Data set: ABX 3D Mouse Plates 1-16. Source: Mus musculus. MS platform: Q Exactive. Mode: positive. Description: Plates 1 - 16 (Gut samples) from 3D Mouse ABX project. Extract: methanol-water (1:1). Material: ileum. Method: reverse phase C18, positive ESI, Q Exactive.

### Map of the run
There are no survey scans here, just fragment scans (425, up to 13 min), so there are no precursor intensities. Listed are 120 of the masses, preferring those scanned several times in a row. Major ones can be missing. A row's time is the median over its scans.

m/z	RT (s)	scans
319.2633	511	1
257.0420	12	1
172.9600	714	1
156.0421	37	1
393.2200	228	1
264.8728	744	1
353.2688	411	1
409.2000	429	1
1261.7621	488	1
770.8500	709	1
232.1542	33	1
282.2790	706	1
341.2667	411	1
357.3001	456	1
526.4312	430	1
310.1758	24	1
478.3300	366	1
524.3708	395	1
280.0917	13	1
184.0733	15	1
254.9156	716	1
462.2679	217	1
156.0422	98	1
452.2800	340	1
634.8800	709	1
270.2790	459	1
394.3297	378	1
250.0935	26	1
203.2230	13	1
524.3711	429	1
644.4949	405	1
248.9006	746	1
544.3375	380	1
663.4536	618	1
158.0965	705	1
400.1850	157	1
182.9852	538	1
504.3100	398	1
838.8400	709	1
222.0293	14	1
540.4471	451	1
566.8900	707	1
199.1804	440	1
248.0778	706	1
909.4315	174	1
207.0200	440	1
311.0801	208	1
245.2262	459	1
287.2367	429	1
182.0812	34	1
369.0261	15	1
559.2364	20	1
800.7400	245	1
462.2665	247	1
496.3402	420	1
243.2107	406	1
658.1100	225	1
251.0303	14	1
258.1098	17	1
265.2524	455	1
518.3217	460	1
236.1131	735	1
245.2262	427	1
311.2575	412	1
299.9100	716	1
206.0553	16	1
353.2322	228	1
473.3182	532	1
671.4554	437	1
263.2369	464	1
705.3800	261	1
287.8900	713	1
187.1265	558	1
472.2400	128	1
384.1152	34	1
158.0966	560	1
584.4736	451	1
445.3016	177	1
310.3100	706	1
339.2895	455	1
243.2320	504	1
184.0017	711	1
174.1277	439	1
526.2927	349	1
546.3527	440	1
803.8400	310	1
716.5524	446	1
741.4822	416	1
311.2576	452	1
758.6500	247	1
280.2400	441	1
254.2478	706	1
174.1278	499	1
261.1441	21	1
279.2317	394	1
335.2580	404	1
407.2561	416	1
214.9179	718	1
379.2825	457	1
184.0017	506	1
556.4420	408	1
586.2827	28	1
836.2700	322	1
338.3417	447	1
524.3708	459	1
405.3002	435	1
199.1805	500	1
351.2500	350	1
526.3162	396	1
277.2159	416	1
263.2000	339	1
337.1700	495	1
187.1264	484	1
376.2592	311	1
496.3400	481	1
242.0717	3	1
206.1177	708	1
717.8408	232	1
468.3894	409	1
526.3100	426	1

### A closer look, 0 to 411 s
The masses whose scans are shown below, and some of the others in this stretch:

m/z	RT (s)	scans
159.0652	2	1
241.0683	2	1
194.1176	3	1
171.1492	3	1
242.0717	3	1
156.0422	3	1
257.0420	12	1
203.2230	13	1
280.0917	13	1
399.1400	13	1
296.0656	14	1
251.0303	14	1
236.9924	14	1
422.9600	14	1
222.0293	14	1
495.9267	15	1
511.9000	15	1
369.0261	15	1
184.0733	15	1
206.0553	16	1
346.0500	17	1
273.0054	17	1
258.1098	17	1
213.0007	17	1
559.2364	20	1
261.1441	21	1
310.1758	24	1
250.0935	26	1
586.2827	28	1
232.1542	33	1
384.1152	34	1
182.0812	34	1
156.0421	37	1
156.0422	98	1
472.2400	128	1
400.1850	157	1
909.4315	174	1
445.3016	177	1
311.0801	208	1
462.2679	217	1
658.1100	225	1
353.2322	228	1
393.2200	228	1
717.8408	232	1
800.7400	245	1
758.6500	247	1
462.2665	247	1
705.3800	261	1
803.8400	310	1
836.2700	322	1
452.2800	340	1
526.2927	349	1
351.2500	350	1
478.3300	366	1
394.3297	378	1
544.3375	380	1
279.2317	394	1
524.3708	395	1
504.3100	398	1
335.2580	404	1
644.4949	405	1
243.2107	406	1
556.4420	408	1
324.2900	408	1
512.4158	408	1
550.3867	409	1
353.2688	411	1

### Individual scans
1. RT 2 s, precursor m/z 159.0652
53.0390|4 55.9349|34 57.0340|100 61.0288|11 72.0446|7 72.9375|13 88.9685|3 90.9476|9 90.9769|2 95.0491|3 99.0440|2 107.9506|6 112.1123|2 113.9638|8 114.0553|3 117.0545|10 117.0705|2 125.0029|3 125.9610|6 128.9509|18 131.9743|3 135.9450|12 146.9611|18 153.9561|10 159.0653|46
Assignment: Tentative composition C7H11O4+. May be an in-source fragment.
Peak formulas, by exact mass:
  57.0340 C3H5O+ (loss of C4H6O3)
  61.0288 C2H5O2+ (loss of C5H6O2)
  117.0545 C5H9O3+ (loss of C2H2O)
  159.0653 C7H11O4+ precursor

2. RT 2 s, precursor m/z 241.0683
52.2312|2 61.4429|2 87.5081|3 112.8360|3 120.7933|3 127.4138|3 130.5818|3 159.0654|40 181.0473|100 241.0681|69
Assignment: triacetin, CC(=O)OCC(COC(C)=O)OC(C)=O or a close isomer (C9H14O6, [M+Na]+). Class: Glycerolipids.
Candidates for C9H14O6 [M+Na]+, with the chance of each:
  triacetin, CC(=O)OCC(COC(C)=O)OC(C)=O, p=45%
  none of these, p=55%
Peak formulas, by exact mass:
  159.0654 C7H11O4+ (loss of C2H3NaO2)
  181.0473 C7H10NaO4+ (loss of C2H4O2)
  241.0681 C9H14NaO6+ precursor

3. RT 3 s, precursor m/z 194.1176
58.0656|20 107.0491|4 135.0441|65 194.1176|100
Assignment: Tentatively (4-carboxyphenyl)methyl-trimethylazanium, C[N+](C)(C)Cc1ccc(C(=O)O)cc1 (C11H16NO2, [M]+).
Candidates for C11H16NO2 [M]+, with the chance of each:
  (4-carboxyphenyl)methyl-trimethylazanium, C[N+](C)(C)Cc1ccc(C(=O)O)cc1, p=58%
  (3-carboxyphenyl)methyl-trimethylazanium, C[N+](C)(C)Cc1cccc(C(=O)O)c1, p=6%
  none of these, p=36%
Peak formulas, by exact mass:
  58.0656 C3H8N+ (loss of C8H8O2)
  107.0491 C7H7O+ (loss of C4H9NO)
  135.0441 C8H7O2+ (loss of C3H9N)
  194.1176 C11H16NO2+ precursor

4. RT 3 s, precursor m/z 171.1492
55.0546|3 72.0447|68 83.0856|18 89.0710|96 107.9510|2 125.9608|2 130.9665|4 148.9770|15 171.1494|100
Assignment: C9H19N2O+; most likely C9H18N2O as [M+H]+. No structure assigned.
Candidates for C9H18N2O [M+H]+, with the chance of each:
  3-Cyclohexyl-1,1-dimethylurea, CN(C)C(=O)NC1CCCCC1, p=28%
  none of these, p=72%
Peak formulas, by exact mass:
  72.0447 C3H6NO+ (loss of C6H13N)
  83.0856 C6H11+ (loss of C3H8N2O)
  89.0710 C3H9N2O+ (loss of C6H10)
  171.1494 C9H19N2O+ precursor

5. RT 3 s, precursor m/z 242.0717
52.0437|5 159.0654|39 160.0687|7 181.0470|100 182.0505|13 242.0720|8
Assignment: [M+Na]+ of C9H14O6, probably triacetin, CC(=O)OCC(COC(C)=O)OC(C)=O. Class: Glycerolipids. What was isolated is the M+1 isotope of that ion.

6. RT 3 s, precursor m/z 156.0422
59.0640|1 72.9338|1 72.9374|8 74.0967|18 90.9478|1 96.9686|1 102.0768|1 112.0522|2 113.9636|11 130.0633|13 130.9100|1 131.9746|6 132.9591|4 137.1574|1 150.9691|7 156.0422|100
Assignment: Reads as inorganic or metal-containing ion. This scan alone may not settle the call.

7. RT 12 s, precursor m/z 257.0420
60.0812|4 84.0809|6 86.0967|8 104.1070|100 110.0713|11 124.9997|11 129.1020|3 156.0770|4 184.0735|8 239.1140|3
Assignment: Tentative composition C7H14O8P+. This ion alone may not settle the call. Some main peaks are unassigned, so the spectrum may be mixed.

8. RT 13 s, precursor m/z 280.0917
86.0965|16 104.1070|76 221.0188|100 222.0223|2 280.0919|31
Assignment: C8H20NO6P, seen as [M+Na]+; assigned to Glycero-3-phosphocholine, C[N+](C)(C)CCOP(=O)([O-])OCC(O)CO. Class: Glycerophospholipids.
Candidates for C8H20NO6P [M+Na]+, with the chance of each:
  Glycero-3-phosphocholine, C[N+](C)(C)CCOP(=O)([O-])OCC(O)CO, p=98%
  none of these, p=2%
Peak formulas, by exact mass:
  86.0965 C5H12N+ (loss of C3H8NaO6P)
  104.1070 C5H14NO+ choline
  221.0188 C5H11NaO6P+ (piece *CCOP(=O)([O-])OCC(O)CO)
  280.0919 C8H20NNaO6P+ precursor

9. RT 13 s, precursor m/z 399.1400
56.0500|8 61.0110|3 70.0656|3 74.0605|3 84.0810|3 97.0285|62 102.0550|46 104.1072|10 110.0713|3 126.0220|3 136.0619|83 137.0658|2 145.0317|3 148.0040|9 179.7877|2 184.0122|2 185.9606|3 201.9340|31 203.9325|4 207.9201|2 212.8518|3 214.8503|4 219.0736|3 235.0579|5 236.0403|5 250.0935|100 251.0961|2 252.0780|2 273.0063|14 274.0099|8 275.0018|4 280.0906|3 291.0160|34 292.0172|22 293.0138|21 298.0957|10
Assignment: Low-mass fragments fit 136.0619 C5H6N5+, 104.1072 C5H14NO+, 102.0550 C4H8NO2+, 97.0285 C5H5O2+, 56.0500 C3H6N+. No formula scored well. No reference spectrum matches.

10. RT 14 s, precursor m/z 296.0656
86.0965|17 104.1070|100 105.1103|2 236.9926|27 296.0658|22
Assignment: Elutes with scan 8, and together they fit one molecule, C8H20NO6P, as [M+Na]+ there and [M+K]+ here. [M+K]+ of C8H20NO6P, probably Glycero-3-phosphocholine, C[N+](C)(C)CCOP(=O)([O-])OCC(O)CO. Class: Glycerophospholipids.
Candidates for C8H20NO6P [M+K]+, with the chance of each:
  Glycero-3-phosphocholine, C[N+](C)(C)CCOP(=O)([O-])OCC(O)CO, p=87%
  none of these, p=13%
Peak formulas, by exact mass:
  86.0965 C5H12N+
  104.1070 C5H14NO+ choline
  236.9926 C5H11KO6P+ (piece *CCOP(=O)([O-])OCC(O)CO)
  296.0658 C8H20KNO6P+ precursor

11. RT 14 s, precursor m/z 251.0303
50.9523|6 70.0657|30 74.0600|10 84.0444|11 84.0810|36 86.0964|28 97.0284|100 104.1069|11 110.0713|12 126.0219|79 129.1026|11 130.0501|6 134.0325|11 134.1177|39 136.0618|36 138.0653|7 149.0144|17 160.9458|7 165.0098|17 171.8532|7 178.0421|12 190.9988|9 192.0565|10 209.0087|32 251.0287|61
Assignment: Low-mass fragments fit 97.0284 C5H5O2+. No formula scored well. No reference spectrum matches.

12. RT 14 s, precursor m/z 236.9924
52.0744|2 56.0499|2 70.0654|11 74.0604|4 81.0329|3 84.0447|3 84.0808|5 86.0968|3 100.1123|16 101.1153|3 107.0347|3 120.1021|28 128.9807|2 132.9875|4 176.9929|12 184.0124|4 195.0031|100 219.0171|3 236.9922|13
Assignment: No formula scored well. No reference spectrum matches.

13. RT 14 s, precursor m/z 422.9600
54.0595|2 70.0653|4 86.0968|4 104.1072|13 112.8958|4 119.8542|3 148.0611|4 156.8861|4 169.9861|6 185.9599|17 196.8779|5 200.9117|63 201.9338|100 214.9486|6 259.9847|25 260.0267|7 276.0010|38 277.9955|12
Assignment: Reads as inorganic or metal-containing ion.

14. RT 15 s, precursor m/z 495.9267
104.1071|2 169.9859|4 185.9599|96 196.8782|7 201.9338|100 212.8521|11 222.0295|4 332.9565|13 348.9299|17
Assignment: Reads as inorganic or metal-containing ion.

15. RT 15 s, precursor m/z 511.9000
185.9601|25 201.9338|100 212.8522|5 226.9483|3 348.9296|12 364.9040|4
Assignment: Reads as inorganic or metal-containing ion.

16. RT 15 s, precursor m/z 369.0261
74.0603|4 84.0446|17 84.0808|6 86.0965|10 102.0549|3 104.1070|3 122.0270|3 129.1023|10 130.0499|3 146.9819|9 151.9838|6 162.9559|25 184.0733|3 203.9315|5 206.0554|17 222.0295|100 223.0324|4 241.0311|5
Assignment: Low-mass fragments fit 129.1023 C6H13N2O+, 86.0965 C5H12N+, 84.0808 C5H10N+, 84.0446 C4H6NO+. No formula scored well. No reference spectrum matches.

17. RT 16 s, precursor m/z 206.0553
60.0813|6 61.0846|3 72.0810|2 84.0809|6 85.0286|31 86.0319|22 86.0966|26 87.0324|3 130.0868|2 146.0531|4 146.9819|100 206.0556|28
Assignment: Tentatively Phosphocholine, C[N+](C)(C)CCOP(=O)([O-])O (C5H14NO4P, [M+Na]+).
Candidates for C5H14NO4P [M+Na]+, with the chance of each:
  Phosphocholine, C[N+](C)(C)CCOP(=O)([O-])O, p=67%
  none of these, p=33%
Peak formulas, by exact mass:
  60.0813 C3H10N+ (loss of C2H4NaO4P)
  84.0809 C5H10N+
  86.0966 C5H12N+ (loss of H2NaO4P)
  146.9819 C2H5NaO4P+ (loss of C3H9N)
  206.0556 C5H14NNaO4P+ precursor

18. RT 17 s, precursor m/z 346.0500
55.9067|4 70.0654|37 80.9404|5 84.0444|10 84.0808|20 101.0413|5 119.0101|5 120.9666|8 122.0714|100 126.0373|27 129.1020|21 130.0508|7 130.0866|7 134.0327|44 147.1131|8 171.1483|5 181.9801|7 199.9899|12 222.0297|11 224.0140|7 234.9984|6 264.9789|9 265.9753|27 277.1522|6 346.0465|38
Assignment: Low-mass fragments fit 130.0866 C6H12NO2+, 129.1020 C6H13N2O+, 122.0714 C6H8N3+, 84.0808 C5H10N+, 84.0444 C4H6NO+, 70.0654 C4H8N+. No formula scored well. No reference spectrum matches.

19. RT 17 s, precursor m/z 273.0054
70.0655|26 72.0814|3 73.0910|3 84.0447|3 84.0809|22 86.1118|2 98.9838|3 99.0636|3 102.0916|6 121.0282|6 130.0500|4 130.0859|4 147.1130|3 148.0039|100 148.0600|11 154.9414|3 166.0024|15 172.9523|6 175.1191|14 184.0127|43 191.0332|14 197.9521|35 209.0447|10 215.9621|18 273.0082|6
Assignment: Low-mass fragments fit 70.0655 C4H8N+. No formula scored well. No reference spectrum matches.

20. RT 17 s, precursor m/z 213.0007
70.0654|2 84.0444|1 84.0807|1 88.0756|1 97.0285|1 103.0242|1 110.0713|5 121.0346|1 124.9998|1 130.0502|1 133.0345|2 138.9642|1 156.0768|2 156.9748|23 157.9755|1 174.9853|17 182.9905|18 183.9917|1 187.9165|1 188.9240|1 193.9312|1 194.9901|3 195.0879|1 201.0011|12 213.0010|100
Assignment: Losses from the precursor: H2O to 194.9901, CH2O to 182.9905. Tentative formulas, best first: C6H6NaO7+ 0.59. If right, neutral C6H6O7, [M+Na]+. Under C6H6NaO7+: peaks explained: 194.9901 C6H4NaO6+, 182.9905 C5H4NaO6+, 156.9748 C3H2NaO6+, 138.9642 C3NaO5+. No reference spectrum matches.

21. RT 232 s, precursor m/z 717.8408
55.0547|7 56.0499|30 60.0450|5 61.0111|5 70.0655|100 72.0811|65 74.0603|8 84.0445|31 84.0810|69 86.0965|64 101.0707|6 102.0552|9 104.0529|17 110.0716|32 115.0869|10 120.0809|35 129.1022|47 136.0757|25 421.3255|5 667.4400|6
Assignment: Low-mass fragments fit 136.0757 C8H10NO+, 129.1022 C6H13N2O+, 120.0809 C8H10N+, 115.0869 C5H11N2O+, 110.0716 C5H8N3+, 102.0552 C4H8NO2+, 101.0707 C4H9N2O+, 86.0965 C5H12N+, 84.0810 C5H10N+, 84.0445 C4H6NO+, 74.0603 C3H8NO+, 72.0811 C4H10N+, 70.0655 C4H8N+, 56.0499 C3H6N+, 55.0547 C4H7+. No formula scored well. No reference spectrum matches.

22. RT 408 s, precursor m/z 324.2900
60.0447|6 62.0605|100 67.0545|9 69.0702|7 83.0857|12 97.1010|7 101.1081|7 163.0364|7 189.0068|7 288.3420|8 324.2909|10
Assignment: Lipid: NAE 18:2 (C20H37NO2, [M+H]+).
Peak formulas, by exact mass:
  60.0447 C2H6NO+
  62.0605 C2H8NO+
  67.0545 C5H7+
  69.0702 C5H9+
  83.0857 C6H11+
  97.1010 C7H13+
  324.2909 C20H38NO2+ precursor

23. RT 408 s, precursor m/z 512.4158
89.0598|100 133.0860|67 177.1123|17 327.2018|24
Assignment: C26H58NO8+; most likely C26H54O8 as [M+NH4]+. No structure assigned. Class: Organooxygen compounds.
Peak formulas, by exact mass:
  89.0598 C4H9O2+
  133.0860 C6H13O3+
  177.1123 C8H17O4+
  327.2018 C14H31O8+ (loss of C12H27N)

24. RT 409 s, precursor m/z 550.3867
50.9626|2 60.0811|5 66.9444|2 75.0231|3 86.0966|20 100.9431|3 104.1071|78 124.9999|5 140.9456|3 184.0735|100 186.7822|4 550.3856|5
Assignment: Fragments are those of a lysophosphatidylcholine. Mass fits LPC 20:1, C28H56NO7P, as [M+H]+.
Peak formulas, by exact mass:
  60.0811 C3H10N+
  86.0966 C5H12N+
  104.1071 C5H14NO+
  124.9999 C2H6O4P+
  184.0735 C5H15NO4P+
  550.3856 C28H57NO7P+ precursor

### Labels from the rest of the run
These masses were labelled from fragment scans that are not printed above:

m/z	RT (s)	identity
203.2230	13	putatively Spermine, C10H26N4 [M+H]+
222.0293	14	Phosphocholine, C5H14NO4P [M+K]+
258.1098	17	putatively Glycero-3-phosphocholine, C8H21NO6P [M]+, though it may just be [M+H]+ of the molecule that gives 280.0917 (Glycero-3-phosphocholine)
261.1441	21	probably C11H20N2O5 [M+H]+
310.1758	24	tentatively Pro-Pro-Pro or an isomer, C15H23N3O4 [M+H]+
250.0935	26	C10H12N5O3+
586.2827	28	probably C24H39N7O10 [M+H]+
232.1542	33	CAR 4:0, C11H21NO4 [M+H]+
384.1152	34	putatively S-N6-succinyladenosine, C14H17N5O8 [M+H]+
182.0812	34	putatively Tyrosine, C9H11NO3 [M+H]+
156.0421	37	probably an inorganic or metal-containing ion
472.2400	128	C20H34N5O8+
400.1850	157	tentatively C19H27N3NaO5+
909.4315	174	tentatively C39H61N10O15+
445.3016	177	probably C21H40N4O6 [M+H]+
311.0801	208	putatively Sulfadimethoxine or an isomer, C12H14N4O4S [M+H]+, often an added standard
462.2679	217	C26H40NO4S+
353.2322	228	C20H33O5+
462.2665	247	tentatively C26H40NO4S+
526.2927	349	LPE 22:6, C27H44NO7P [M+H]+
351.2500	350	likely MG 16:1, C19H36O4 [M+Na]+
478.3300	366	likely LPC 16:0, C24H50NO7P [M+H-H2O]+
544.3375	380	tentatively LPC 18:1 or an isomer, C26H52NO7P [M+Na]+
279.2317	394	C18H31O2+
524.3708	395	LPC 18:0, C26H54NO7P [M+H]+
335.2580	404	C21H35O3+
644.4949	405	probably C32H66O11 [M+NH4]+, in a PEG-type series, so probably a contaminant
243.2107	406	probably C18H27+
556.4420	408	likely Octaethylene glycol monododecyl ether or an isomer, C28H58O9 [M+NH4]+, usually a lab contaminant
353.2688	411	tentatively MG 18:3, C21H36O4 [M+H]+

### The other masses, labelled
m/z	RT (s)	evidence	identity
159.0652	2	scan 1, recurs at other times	tentatively C7H11O4+ (perhaps background, or a peak's tail)
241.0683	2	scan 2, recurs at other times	triacetin or an isomer, C9H14O6 [M+Na]+ (perhaps background, or a peak's tail)
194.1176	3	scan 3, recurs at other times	tentatively (4-carboxyphenyl)methyl-trimethylazanium, C11H16NO2 [M]+, usually a lab contaminant (perhaps background, or a peak's tail)
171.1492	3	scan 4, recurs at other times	probably C9H18N2O [M+H]+ (perhaps background, or a peak's tail)
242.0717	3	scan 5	perhaps an isotope peak of C9H14NaO6+
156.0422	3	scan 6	probably an inorganic or metal-containing ion
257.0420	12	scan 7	tentatively C7H14O8P+ (the spectrum may be mixed)
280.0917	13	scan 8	Glycero-3-phosphocholine, C8H20NO6P [M+Na]+
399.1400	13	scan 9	unlabelled
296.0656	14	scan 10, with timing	probably [M+K]+ of the molecule that gives 280.0917 (Glycero-3-phosphocholine)
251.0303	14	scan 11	unlabelled
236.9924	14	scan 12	unlabelled
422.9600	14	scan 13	probably an inorganic or metal-containing ion
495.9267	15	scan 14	probably an inorganic or metal-containing ion
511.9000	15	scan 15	probably an inorganic or metal-containing ion
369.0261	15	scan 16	unlabelled
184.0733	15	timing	probably [M+H]+ of the molecule that gives 222.0293 (Phosphocholine)
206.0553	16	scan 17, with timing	probably [M+Na]+ of the molecule that gives 222.0293 (Phosphocholine)
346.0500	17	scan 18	unlabelled
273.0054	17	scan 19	unlabelled
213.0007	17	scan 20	unlabelled
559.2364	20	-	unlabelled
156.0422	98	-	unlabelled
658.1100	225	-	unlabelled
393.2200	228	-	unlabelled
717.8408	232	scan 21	unlabelled
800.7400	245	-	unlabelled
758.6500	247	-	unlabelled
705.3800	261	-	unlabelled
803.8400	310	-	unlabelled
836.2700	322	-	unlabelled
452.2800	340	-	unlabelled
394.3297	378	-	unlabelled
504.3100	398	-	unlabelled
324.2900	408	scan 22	NAE 18:2, C20H37NO2 [M+H]+
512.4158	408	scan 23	probably C26H54O8 [M+NH4]+, in a PEG-type series, so probably a contaminant
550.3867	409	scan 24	LPC 20:1, C28H56NO7P [M+H]+

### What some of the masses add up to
- At 13 s, 2 masses probably come from one molecule, Glycero-3-phosphocholine (C8H20NO6P): 280.0917 [M+Na]+ and 296.0656 [M+K]+.
- At 14 s, 3 masses probably come from one molecule, Phosphocholine (C5H14NO4P): 222.0293 [M+K]+, 184.0733 [M+H]+ and 206.0553 [M+Na]+.